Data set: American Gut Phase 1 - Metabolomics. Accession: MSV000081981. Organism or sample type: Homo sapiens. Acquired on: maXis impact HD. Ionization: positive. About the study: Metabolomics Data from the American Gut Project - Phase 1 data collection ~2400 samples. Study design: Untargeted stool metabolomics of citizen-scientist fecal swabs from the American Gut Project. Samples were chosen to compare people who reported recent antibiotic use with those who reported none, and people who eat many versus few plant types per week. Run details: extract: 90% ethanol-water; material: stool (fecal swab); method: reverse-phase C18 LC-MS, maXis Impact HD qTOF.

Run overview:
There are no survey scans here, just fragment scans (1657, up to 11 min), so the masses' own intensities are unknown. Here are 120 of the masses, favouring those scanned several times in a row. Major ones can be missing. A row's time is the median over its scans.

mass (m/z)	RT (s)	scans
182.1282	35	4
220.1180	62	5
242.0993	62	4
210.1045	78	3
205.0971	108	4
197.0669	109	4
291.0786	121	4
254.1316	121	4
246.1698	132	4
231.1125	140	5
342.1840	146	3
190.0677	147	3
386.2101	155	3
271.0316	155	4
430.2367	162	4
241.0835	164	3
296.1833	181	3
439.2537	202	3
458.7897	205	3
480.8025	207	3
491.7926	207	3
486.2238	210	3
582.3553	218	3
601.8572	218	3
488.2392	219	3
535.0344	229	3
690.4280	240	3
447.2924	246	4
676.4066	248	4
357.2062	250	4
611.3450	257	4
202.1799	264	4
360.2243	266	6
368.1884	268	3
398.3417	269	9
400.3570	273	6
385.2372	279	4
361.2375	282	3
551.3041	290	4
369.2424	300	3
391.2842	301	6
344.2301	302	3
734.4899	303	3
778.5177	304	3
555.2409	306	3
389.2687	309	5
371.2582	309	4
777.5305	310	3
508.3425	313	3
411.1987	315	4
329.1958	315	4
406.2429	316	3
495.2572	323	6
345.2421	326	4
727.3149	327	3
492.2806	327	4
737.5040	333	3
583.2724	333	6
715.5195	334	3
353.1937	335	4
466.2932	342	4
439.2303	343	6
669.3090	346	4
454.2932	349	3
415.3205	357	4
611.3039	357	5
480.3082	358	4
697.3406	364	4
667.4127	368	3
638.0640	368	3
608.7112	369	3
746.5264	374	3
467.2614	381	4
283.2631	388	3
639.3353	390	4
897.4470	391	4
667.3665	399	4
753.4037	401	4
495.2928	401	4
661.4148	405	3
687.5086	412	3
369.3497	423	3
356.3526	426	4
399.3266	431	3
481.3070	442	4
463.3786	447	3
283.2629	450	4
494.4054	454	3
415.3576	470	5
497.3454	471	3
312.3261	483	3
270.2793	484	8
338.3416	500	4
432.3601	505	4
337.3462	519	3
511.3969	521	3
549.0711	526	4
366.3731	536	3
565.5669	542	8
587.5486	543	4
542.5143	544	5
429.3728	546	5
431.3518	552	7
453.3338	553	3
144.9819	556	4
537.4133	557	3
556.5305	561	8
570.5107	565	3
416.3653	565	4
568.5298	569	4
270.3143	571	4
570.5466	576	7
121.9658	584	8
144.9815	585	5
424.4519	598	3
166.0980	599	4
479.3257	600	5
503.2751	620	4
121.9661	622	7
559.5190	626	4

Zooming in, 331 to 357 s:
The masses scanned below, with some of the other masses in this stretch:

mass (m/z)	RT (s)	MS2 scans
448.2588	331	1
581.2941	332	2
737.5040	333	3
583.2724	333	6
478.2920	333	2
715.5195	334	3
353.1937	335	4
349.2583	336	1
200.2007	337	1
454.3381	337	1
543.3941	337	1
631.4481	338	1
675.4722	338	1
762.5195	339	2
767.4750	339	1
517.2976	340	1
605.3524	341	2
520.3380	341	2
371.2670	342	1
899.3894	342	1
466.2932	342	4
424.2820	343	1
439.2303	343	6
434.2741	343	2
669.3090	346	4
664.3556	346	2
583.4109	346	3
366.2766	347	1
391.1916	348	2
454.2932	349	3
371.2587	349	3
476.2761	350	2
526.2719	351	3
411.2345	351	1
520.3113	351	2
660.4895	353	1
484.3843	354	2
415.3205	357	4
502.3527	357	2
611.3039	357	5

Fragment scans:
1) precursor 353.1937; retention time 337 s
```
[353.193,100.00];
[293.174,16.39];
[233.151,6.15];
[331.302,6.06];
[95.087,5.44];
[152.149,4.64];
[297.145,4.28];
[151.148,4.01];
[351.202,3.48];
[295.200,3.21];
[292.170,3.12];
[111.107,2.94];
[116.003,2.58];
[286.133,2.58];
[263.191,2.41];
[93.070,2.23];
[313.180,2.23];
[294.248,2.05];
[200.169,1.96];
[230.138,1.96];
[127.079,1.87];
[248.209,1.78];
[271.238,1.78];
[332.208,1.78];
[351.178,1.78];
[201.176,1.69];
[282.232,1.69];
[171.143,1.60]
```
Tentative composition C17H30NaO6+.

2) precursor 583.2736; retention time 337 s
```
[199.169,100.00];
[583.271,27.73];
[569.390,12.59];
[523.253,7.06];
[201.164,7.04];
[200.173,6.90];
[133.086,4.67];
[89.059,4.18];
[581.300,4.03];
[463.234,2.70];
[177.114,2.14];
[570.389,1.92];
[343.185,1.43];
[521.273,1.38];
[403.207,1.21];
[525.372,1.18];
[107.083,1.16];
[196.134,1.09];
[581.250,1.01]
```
Tentative composition C27H44NaO12+.
Peak assignments: 89.059 = C4H9O2+ | 133.086 = C6H13O3+ | 199.169 = C12H23O2+ | 201.164 = C15H21+ | 583.271 = C27H44NaO12+ (precursor)

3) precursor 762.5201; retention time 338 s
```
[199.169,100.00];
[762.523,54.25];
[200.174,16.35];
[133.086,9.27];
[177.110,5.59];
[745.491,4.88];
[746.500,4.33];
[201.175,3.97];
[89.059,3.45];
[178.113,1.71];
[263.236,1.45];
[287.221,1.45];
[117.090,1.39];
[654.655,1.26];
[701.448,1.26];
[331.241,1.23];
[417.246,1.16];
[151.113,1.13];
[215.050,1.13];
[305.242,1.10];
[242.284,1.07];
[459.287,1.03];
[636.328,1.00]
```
[M+NH4]+ of C36H72O15, probably CCCCCCCCCC(=O)OCCOCCOCCOCCOCCOCCOCCOCCOCCOCCOCCOCCOCCO. Class: Fatty Acyls.
Candidates for C36H72O15 [M+NH4]+, with the chance of each: CCCCCCCCCC(=O)OCCOCCOCCOCCOCCOCCOCCOCCOCCOCCOCCOCCOCCO, p=73% | something else, p=27%
Peak assignments: 133.086 = C6H13O3+ (piece *CCOCCOCCO) | 199.169 = C12H23O2+ (piece *CCOC(=O)CCCCCCCCC) | 745.491 = C36H73O15+ (NH3 lost) | 762.523 = C36H76NO15+ (precursor)

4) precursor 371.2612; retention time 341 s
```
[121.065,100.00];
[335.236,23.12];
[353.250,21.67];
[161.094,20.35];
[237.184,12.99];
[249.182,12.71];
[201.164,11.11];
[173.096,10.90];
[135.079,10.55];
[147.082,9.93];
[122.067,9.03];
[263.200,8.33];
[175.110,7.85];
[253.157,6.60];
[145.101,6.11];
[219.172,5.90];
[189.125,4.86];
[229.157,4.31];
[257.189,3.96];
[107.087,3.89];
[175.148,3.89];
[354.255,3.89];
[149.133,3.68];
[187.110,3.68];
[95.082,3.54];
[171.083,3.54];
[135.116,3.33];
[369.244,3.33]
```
Tentative composition C24H35O3+.
Peak assignments: 121.065 = C8H9O+ | 135.079 = C9H11O+ | 145.101 = C11H13+ | 173.096 = C12H13O+ | 201.164 = C15H21+ | 229.157 = C16H21O+ | 237.184 = C15H25O2+ | 253.157 = C18H21O+ | 263.200 = C17H27O2+ | 335.236 = C24H31O+ (2 H2O lost)

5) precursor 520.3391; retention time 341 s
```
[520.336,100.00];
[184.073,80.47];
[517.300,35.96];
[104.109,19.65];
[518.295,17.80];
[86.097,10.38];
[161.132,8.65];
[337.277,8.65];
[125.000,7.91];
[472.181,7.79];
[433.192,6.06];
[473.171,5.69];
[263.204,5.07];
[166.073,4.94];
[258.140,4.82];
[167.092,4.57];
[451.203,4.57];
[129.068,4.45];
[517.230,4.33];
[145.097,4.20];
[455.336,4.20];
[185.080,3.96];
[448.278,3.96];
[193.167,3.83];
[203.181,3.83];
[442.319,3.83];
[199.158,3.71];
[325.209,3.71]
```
C26H51NO7P+; most likely C26H50NO7P as [M+H]+. No structure assigned. Class: Glycerophospholipids.
Peak assignments: 86.097 = C5H12N+ | 125.000 = C2H6O4P+ | 161.132 = C12H17+ | 184.073 = C5H15NO4P+ | 185.080 = C9H13O4+ | 337.277 = C24H35N+• | 520.336 = C26H51NO7P+ (precursor)

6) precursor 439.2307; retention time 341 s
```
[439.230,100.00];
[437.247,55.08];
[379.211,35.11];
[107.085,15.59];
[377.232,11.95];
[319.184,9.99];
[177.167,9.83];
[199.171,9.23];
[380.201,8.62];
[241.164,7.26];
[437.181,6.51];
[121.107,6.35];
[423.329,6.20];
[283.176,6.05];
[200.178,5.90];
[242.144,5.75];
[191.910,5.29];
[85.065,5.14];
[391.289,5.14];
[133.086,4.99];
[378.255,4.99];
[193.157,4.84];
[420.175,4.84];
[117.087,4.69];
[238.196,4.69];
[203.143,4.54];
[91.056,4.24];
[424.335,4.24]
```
Tentative composition C21H36NaO8+. A better scan would help confirm this.

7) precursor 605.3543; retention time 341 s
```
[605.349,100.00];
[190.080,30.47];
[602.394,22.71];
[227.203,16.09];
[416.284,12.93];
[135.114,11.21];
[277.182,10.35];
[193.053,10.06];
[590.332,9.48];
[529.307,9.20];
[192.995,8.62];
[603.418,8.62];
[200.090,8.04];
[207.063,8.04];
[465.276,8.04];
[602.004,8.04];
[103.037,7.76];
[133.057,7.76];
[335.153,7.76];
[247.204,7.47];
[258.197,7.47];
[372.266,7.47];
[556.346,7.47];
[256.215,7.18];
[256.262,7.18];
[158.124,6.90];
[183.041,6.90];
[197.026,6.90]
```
Tentative composition C28H54NaO12+. A better scan would help confirm this.

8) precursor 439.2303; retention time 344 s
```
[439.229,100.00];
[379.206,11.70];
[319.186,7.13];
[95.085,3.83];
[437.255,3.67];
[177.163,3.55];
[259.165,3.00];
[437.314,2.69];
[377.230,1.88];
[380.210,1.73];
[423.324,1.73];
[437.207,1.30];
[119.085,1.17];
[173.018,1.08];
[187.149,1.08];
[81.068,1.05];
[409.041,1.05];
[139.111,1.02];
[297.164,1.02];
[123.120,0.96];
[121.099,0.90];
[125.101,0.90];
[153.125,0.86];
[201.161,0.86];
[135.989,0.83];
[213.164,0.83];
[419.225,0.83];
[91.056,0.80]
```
Tentative composition C21H36NaO8+.

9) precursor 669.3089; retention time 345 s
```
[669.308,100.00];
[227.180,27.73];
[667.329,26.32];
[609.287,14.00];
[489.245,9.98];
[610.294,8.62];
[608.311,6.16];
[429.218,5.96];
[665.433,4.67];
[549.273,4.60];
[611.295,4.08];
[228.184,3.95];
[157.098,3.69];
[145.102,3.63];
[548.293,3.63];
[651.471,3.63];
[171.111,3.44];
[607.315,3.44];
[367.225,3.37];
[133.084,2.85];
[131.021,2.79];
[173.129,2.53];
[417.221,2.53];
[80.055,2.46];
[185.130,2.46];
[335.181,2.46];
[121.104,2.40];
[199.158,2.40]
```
Ion formula C31H50NaO14+; adduct and structure open. A better scan would help confirm this.
Peak assignments: 145.102 = C11H13+ | 227.180 = C17H23+ | 489.245 = C25H38NaO8+ | 548.293 = C28H45NaO9+• | 609.287 = C29H46NaO12+ (C2H4O2 lost) | 669.308 = C31H50NaO14+ (precursor)

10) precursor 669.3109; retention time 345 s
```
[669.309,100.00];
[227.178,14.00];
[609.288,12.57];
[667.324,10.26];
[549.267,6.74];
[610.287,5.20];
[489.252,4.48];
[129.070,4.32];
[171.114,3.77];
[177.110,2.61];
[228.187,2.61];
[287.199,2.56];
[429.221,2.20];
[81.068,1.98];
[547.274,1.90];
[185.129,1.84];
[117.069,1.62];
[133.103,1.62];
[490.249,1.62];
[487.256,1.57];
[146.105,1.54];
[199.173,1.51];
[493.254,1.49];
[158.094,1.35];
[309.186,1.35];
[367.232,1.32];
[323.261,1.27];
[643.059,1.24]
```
Tentative composition C31H50NaO14+.
Peak assignments: 117.069 = C9H9+ | 129.070 = C10H9+ | 227.178 = C17H23+ | 228.187 = C17H24+• | 367.232 = C17H35O8+ | 429.221 = C23H34NaO6+ | 489.252 = C20H41O13+ | 669.309 = C31H50NaO14+ (precursor)

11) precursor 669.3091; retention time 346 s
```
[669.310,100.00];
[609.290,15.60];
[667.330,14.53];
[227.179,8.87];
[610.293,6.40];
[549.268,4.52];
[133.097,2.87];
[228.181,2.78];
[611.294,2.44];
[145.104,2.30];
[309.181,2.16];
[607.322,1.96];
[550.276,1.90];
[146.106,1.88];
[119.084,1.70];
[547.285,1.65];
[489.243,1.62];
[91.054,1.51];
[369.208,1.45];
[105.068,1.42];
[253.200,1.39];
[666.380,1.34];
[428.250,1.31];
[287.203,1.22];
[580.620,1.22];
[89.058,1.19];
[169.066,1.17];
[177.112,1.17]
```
Tentative composition C31H50NaO14+.
Peak assignments: 91.054 = C7H7+ | 177.112 = C8H17O4+ | 227.179 = C17H23+ | 309.181 = C19H26NaO2+ | 489.243 = C25H38NaO8+ | 547.285 = C28H44NaO9+ | 669.310 = C31H50NaO14+ (precursor)

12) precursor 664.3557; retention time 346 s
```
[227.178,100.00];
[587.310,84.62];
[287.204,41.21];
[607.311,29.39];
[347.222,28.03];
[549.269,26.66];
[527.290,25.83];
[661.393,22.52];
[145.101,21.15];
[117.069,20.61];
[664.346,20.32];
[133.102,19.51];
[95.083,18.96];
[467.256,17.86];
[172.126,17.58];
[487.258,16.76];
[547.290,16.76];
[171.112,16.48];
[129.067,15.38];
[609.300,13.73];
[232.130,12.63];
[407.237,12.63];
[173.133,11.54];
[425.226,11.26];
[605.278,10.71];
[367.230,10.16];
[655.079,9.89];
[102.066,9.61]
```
Tentative composition C31H54NO14+. A better scan would help confirm this.
Peak assignments: 117.069 = C9H9+ | 133.102 = C10H13+ | 145.101 = C11H13+ | 173.133 = C13H17+ | 227.178 = C17H23+ | 347.222 = C21H31O4+ | 367.230 = C17H35O8+ | 547.290 = C30H43O9+ | 549.269 = C29H41O10+ | 605.278 = C28H45O14+ (C3H9N lost) | 609.300 = C27H47NO14+• | 664.346 = C31H54NO14+ (precursor)

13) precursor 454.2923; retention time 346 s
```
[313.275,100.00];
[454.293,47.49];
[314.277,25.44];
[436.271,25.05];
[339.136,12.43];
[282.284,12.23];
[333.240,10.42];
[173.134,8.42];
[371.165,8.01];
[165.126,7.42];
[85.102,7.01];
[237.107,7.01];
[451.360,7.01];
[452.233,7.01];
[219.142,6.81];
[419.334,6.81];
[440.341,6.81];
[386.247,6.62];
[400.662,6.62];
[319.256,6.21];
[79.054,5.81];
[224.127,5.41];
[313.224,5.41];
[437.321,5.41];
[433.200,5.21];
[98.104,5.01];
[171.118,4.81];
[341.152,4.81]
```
Lipid: LPE 16:0 (C21H44NO7P, [M+H]+).
Peak assignments: 79.054 = C6H7+ | 85.102 = C6H13+ | 224.127 = C12H18NO3+ | 313.275 = C19H37O3+ | 386.247 = C20H37NO4P+ | 454.293 = C21H45NO7P+ (precursor)

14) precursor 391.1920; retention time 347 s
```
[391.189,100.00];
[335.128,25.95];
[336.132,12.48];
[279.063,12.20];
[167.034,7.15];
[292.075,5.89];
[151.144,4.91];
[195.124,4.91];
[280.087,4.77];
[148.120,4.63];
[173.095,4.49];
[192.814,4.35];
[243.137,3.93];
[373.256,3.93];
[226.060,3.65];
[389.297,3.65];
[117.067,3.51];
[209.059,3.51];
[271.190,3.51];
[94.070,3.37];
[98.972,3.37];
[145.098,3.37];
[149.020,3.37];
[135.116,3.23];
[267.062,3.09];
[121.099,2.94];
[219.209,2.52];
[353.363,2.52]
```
Tentative composition C25H27O4+.

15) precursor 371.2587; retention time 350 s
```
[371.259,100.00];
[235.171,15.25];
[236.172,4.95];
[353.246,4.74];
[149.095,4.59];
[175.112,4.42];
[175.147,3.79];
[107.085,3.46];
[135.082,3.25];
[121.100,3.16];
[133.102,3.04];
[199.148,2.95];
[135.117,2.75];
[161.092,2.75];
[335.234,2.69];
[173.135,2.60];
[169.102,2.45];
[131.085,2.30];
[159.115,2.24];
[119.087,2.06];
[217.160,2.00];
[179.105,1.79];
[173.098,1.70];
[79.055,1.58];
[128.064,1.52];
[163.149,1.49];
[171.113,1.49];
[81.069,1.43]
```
Ion formula C24H35O3+; adduct and structure open.

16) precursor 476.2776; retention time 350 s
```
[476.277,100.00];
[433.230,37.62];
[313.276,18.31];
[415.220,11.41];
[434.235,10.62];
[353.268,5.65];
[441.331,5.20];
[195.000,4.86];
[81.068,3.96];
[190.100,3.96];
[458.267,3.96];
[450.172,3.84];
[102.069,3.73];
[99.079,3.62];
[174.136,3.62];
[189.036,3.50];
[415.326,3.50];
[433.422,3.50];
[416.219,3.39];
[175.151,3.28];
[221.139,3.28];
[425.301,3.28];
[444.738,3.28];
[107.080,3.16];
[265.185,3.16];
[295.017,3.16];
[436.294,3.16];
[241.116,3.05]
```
Elutes with scan 13, and the two masses fit one molecule, C21H44NO7P, as [M+H]+ there and [M+Na]+ here. A weak lead: LPE 16:0, C21H44NO7P, [M+Na]+. A better scan would help confirm this.
Peak assignments: 415.220 = C19H37NaO6P+ (C2H7NO lost) | 416.219 = C18H36NNaO6P+ (C3H8O lost) | 433.230 = C19H39NaO7P+ (C2H5N lost) | 476.277 = C21H44NNaO7P+ (precursor)

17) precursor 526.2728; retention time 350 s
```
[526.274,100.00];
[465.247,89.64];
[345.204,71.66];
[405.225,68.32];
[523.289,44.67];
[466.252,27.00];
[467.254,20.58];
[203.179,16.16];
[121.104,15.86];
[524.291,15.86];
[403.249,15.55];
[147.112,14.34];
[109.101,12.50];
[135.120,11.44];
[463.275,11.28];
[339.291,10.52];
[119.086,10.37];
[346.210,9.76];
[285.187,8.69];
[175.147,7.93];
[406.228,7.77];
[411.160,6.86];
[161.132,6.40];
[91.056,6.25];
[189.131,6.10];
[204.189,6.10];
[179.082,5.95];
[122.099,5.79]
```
Small ions: 161.132 C12H17+, 147.112 C6H15N2O2+, 109.101 C8H13+. No formula scored well. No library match.

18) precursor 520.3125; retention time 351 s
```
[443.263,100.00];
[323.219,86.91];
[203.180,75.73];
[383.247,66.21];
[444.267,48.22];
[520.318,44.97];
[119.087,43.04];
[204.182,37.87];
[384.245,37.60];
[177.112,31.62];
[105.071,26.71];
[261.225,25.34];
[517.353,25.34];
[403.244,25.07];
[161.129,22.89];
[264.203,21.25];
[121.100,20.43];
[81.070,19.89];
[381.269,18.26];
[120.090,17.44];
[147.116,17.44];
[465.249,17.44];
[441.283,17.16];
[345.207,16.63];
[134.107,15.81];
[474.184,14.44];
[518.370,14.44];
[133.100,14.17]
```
Ion formula C25H46NO10+; adduct and structure open. A better scan would help confirm this.

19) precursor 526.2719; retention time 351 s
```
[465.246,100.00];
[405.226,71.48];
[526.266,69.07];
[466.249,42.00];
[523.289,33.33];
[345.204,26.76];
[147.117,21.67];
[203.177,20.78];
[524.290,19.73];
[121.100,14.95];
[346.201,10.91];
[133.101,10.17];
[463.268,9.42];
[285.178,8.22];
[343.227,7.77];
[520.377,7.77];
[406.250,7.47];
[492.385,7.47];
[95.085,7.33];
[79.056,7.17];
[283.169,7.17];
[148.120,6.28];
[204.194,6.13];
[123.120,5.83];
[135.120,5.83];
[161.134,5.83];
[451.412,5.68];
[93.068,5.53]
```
Small ions: 147.117 C11H15+, 133.101 C10H13+, 121.100 C9H13+, 95.085 C7H11+. No formula scored well. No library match.

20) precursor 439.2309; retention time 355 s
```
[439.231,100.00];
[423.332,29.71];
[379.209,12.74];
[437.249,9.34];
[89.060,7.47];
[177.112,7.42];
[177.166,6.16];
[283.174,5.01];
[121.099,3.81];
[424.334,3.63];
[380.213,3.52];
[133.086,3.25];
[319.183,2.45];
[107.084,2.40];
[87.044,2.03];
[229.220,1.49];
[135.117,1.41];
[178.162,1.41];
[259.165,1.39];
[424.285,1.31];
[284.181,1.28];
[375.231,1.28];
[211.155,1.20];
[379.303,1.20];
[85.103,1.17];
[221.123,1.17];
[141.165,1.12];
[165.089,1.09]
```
C21H36NaO8+; most likely C21H36O8 as [M+Na]+. No structure assigned.

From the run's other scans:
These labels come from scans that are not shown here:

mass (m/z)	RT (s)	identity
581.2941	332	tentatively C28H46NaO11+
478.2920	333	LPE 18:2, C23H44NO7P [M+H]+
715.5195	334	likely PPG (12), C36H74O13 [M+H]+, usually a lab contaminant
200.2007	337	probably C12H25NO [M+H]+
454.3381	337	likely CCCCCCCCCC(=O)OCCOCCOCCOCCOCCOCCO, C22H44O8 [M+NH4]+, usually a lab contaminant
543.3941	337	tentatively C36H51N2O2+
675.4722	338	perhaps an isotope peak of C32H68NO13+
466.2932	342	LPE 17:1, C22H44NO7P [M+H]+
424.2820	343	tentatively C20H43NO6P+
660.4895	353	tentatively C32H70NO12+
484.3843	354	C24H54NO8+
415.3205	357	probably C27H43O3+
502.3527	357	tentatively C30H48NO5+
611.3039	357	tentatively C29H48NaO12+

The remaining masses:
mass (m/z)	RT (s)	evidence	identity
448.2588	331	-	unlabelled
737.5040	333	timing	probably [M+Na]+ of the molecule that gives 715.5195 (likely PPG (12)), usually a lab contaminant
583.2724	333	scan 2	tentatively C27H44NaO12+
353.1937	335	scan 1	tentatively C17H30NaO6+
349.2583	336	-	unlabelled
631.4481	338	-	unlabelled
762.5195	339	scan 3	likely CCCCCCCCCC(=O)OCCOCCOCCOCCOCCOCCOCCOCCOCCOCCOCCOCCOCCO, C36H72O15 [M+NH4]+, usually a lab contaminant
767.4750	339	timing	probably [M+Na]+ of the molecule that gives 762.5195 (C36H72O15), usually a lab contaminant
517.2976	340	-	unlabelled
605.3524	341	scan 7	tentatively C28H54NaO12+
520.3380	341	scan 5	probably C26H50NO7P [M+H]+
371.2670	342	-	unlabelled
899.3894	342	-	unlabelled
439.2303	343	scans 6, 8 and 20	probably C21H36O8 [M+Na]+
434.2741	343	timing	probably [M+NH4]+ of the molecule that gives 439.2303 (C21H36O8)
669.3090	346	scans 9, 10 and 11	probably C31H50NaO14+
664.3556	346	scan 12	tentatively C31H54NO14+
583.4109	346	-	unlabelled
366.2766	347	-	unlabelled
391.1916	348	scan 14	tentatively C25H27O4+
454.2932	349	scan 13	LPE 16:0, C21H44NO7P [M+H]+
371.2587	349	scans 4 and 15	tentatively C24H35O3+
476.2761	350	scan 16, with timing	probably [M+Na]+ of the molecule that gives 454.2932 (LPE 16:0)
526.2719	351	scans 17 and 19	unlabelled
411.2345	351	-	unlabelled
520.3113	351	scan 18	probably C25H46NO10+

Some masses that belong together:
- At 334 s, 2 masses probably come from one molecule, likely PPG (12) (C36H74O13), usually a lab contaminant: 715.5195 [M+H]+ and 737.5040 [M+Na]+.
- At 339 s, 2 masses probably come from one molecule, likely CCCCCCCCCC(=O)OCCOCCOCCOCCOCCOCCOCCOCCOCCOCCOCCOCCOCCO (C36H72O15), usually a lab contaminant: 762.5195 [M+NH4]+ and 767.4750 [M+Na]+.
- At 343 s, 2 masses probably come from one molecule, C21H36O8: 439.2303 [M+Na]+ and 434.2741 [M+NH4]+.
- At 349 s, 2 masses probably come from one molecule, LPE 16:0 (C21H44NO7P): 454.2932 [M+H]+ and 476.2761 [M+Na]+.